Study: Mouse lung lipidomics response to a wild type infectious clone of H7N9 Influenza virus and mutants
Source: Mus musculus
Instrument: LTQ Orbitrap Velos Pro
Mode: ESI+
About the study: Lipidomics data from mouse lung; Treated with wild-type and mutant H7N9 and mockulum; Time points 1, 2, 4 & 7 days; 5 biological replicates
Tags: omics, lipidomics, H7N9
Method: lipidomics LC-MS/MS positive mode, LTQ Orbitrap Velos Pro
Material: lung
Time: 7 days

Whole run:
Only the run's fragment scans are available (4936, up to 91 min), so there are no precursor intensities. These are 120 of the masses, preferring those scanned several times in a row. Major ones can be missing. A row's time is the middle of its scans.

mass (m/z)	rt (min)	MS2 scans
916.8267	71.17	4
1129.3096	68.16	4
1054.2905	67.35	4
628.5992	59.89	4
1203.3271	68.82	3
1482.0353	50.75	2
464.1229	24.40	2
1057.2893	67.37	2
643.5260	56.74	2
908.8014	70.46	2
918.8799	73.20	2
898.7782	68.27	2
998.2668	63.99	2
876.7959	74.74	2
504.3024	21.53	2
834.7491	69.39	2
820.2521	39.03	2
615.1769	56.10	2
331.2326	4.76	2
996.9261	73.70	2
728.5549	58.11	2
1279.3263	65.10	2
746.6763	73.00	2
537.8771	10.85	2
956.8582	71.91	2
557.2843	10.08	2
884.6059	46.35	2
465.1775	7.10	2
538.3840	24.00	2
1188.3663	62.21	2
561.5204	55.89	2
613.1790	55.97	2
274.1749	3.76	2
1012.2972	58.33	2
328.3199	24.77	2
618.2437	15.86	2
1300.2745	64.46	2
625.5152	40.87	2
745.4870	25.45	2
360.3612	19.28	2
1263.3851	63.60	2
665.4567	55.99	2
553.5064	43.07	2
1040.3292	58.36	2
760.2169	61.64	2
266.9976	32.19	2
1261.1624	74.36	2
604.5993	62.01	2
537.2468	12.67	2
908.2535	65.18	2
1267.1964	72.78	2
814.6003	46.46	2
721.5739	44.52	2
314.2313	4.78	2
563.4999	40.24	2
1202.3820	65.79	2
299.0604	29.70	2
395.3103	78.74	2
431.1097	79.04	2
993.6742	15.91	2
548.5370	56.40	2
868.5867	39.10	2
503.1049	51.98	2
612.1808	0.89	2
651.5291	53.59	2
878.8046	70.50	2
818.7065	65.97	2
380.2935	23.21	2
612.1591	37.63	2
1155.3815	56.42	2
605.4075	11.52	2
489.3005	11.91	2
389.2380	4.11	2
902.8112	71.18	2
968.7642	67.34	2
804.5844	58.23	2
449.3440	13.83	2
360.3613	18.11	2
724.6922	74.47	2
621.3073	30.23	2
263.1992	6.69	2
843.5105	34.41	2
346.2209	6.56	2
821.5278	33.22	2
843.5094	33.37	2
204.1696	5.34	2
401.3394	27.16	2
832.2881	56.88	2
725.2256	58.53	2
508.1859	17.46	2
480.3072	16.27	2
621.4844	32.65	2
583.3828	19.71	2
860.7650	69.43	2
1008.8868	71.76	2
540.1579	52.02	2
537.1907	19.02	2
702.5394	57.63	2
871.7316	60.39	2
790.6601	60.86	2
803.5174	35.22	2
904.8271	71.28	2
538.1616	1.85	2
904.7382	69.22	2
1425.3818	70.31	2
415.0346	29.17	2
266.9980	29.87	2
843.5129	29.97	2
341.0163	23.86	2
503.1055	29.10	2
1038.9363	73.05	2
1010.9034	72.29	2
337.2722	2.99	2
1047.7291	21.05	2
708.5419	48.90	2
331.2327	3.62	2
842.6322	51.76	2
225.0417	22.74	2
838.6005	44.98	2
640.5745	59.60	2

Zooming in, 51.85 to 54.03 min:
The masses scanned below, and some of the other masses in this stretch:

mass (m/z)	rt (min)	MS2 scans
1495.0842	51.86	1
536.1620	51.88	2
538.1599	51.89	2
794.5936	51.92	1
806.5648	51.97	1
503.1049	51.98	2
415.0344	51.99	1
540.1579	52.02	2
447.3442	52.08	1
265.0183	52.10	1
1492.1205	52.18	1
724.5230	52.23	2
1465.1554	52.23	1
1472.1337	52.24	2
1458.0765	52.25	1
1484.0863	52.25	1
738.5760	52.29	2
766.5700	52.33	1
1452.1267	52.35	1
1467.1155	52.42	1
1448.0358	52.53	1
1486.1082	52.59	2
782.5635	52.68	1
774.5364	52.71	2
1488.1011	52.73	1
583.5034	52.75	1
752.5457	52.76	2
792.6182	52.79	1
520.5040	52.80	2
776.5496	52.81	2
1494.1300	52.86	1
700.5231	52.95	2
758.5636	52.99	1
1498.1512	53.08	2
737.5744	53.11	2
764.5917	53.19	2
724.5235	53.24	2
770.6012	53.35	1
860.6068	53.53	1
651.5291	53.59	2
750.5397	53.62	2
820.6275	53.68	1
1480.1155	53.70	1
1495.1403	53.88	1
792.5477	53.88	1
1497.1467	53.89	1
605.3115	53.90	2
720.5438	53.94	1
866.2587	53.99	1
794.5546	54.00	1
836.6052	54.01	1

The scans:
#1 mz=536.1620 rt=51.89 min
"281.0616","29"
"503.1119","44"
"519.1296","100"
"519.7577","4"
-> Reads as siloxane background ion. A better scan would help confirm this. Confidence 0.93.

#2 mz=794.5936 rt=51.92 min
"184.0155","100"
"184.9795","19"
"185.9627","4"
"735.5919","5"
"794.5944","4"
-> Ion formula probably C46H83NO7P+. The selected precursor is its M+2 isotope peak. Confidence 0.61.

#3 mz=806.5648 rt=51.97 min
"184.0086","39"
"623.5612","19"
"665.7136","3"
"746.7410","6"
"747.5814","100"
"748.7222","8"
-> Ion formula probably C46H81NO8P+.

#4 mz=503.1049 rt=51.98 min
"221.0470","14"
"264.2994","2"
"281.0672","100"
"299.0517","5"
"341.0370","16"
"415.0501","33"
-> Reads as siloxane background ion. A better scan would help confirm this. Confidence 0.93.

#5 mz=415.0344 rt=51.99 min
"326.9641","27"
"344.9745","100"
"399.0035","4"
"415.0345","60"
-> Reads as inorganic or metal-containing ion. Confidence 0.80.

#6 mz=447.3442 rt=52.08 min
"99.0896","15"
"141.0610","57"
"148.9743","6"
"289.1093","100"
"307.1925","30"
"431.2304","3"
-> Ion C28H47O4+, likely [M+H]+ of C28H46O4; structure open. Some main peaks are unassigned, so the spectrum may be mixed.

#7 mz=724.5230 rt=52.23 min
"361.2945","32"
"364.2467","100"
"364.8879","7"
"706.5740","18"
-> The ion is C41H75NO7P+. A better scan would help confirm this. Confidence 0.98.
Annotated peaks:
  364.2467: C21H34NO4+

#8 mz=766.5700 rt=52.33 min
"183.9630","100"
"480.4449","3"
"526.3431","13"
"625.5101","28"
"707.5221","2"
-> Likely the lipid PC 36:3 (C44H82NO8P, [M+H-H2O]+). Confidence 0.72.
Annotated peaks:
  183.9630: C2H3NO7P+

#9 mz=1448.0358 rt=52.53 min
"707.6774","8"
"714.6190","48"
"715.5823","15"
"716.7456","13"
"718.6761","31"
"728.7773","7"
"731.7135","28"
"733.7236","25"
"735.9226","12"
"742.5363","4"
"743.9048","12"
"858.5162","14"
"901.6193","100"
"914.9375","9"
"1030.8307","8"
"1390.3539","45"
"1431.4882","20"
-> Ion formula probably C82H149N2O14P2+. Another ion of the same compound would help confirm this. Some main peaks are unassigned, so the spectrum may be mixed.

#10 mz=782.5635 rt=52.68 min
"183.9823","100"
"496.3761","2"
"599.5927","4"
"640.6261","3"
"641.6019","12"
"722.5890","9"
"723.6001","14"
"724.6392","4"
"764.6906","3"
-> Ion formula probably C44H81NO8P+. A better scan would help confirm this. Some main peaks are unassigned, so the spectrum may be mixed.

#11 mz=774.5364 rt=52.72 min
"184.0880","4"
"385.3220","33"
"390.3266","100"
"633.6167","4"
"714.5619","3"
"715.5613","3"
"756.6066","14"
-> The ion is C45H77NO7P+. A better scan would help confirm this. Confidence 0.97.

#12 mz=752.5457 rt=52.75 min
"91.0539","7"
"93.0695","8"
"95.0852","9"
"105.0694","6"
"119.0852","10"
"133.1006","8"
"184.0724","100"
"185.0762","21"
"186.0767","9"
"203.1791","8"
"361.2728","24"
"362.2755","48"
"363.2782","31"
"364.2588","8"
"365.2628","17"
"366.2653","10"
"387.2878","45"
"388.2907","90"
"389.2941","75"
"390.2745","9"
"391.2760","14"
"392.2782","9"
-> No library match. No formula scored well. Fragments with one fitting formula: 133.1006 C10H13+, 119.0852 C9H11+, 105.0694 C8H9+, 95.0852 C7H11+, 93.0695 C7H9+, 91.0539 C7H7+.

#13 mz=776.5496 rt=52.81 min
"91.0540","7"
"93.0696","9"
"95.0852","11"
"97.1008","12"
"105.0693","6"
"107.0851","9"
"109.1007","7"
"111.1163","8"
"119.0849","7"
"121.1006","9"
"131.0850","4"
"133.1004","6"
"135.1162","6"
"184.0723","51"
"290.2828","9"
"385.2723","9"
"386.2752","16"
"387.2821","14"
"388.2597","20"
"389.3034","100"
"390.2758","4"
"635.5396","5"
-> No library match. No formula scored well. Fragments with one fitting formula: 135.1162 C10H15+, 133.1004 C10H13+, 121.1006 C9H13+, 119.0849 C9H11+, 111.1163 C8H15+, 109.1007 C8H13+, 107.0851 C8H11+, 105.0693 C8H9+, 97.1008 C7H13+, 95.0852 C7H11+, 93.0696 C7H9+, 91.0540 C7H7+.

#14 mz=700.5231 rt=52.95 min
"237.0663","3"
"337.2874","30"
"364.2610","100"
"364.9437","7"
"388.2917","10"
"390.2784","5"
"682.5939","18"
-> The ion is C39H75NO7P+. A better scan would help confirm this. Confidence 0.97.
Annotated peaks:
  337.2874: C25H37+

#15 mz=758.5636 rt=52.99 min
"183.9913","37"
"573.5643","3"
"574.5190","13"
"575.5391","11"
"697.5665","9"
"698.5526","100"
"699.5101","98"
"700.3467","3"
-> Ion formula probably C42H81NO8P+. Another ion of the same compound would help confirm this.

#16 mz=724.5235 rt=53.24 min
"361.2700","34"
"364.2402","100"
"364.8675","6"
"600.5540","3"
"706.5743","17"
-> The ion is C41H75NO7P+. Confidence 0.98. Likely class: Glycerophospholipids. A better scan would help confirm this.

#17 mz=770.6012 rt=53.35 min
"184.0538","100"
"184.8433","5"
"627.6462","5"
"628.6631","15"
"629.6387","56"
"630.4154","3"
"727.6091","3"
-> Ion formula probably C44H85NO7P+.

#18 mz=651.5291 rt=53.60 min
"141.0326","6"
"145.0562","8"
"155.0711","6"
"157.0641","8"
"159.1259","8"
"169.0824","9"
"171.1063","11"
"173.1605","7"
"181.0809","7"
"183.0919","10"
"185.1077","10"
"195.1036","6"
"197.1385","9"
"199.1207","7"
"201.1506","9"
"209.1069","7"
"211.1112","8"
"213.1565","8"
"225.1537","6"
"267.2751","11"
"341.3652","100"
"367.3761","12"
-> The ion is C43H71O4+. A better scan would help confirm this. Some main peaks are unassigned, so the spectrum may be mixed.

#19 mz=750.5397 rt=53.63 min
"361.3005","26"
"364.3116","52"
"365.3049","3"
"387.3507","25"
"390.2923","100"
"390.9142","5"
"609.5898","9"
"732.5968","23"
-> Ion formula probably C43H77NO7P+. A better scan would help confirm this. Confidence 0.76.

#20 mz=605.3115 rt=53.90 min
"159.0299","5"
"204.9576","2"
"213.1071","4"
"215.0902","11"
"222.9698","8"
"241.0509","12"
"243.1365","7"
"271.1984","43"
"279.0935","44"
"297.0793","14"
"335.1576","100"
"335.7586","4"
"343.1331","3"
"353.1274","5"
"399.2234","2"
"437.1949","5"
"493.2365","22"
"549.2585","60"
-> The ion is C33H51O6P2+. A better scan would help confirm this.

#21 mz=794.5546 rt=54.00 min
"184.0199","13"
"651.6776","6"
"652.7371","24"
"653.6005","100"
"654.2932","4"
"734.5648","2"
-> Ion formula probably C45H79NO8P+. The selected precursor is its M+2 isotope peak.

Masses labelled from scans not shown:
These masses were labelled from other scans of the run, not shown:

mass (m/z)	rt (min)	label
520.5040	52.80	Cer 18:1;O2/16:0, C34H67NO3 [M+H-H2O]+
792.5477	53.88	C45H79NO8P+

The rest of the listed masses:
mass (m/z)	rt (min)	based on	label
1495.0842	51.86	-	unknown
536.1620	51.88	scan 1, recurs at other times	probably a siloxane background ion (perhaps background, or a peak's tail)
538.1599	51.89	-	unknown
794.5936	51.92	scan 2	perhaps an isotope peak of C46H83NO7P+
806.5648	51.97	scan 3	tentatively C46H81NO8P+
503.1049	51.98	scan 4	probably a siloxane background ion
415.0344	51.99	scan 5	probably an inorganic or metal-containing ion
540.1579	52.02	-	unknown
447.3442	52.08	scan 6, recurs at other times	probably C28H46O4 [M+H]+ (the spectrum may be mixed) (perhaps background, or a peak's tail)
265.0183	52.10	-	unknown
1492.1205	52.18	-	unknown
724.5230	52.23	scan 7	probably C41H75NO7P+
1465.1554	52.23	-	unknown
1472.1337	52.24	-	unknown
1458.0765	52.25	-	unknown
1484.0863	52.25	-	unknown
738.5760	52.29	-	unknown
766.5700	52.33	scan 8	likely PC 36:3, C44H82NO8P [M+H-H2O]+
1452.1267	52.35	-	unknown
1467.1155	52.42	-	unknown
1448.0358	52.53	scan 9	tentatively C82H149N2O14P2+ (the spectrum may be mixed)
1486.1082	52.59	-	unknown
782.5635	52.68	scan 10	tentatively C44H81NO8P+ (the spectrum may be mixed)
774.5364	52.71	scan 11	probably C45H77NO7P+
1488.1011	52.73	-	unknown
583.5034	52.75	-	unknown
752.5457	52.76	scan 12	unknown
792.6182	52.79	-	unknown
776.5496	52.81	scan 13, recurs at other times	unknown (perhaps background, or a peak's tail)
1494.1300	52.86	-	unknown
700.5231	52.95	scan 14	probably C39H75NO7P+
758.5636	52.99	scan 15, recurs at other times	tentatively C42H81NO8P+ (perhaps background, or a peak's tail)
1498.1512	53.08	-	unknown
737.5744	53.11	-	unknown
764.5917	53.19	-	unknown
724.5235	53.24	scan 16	probably C41H75NO7P+
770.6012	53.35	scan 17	tentatively C44H85NO7P+
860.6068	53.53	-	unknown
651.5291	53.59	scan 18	probably C43H71O4+ (the spectrum may be mixed)
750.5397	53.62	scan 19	tentatively C43H77NO7P+
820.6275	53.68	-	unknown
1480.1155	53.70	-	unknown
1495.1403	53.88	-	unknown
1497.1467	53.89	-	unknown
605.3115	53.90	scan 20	probably C33H51O6P2+
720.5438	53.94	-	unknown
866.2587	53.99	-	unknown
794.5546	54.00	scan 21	perhaps an isotope peak of C45H79NO8P+
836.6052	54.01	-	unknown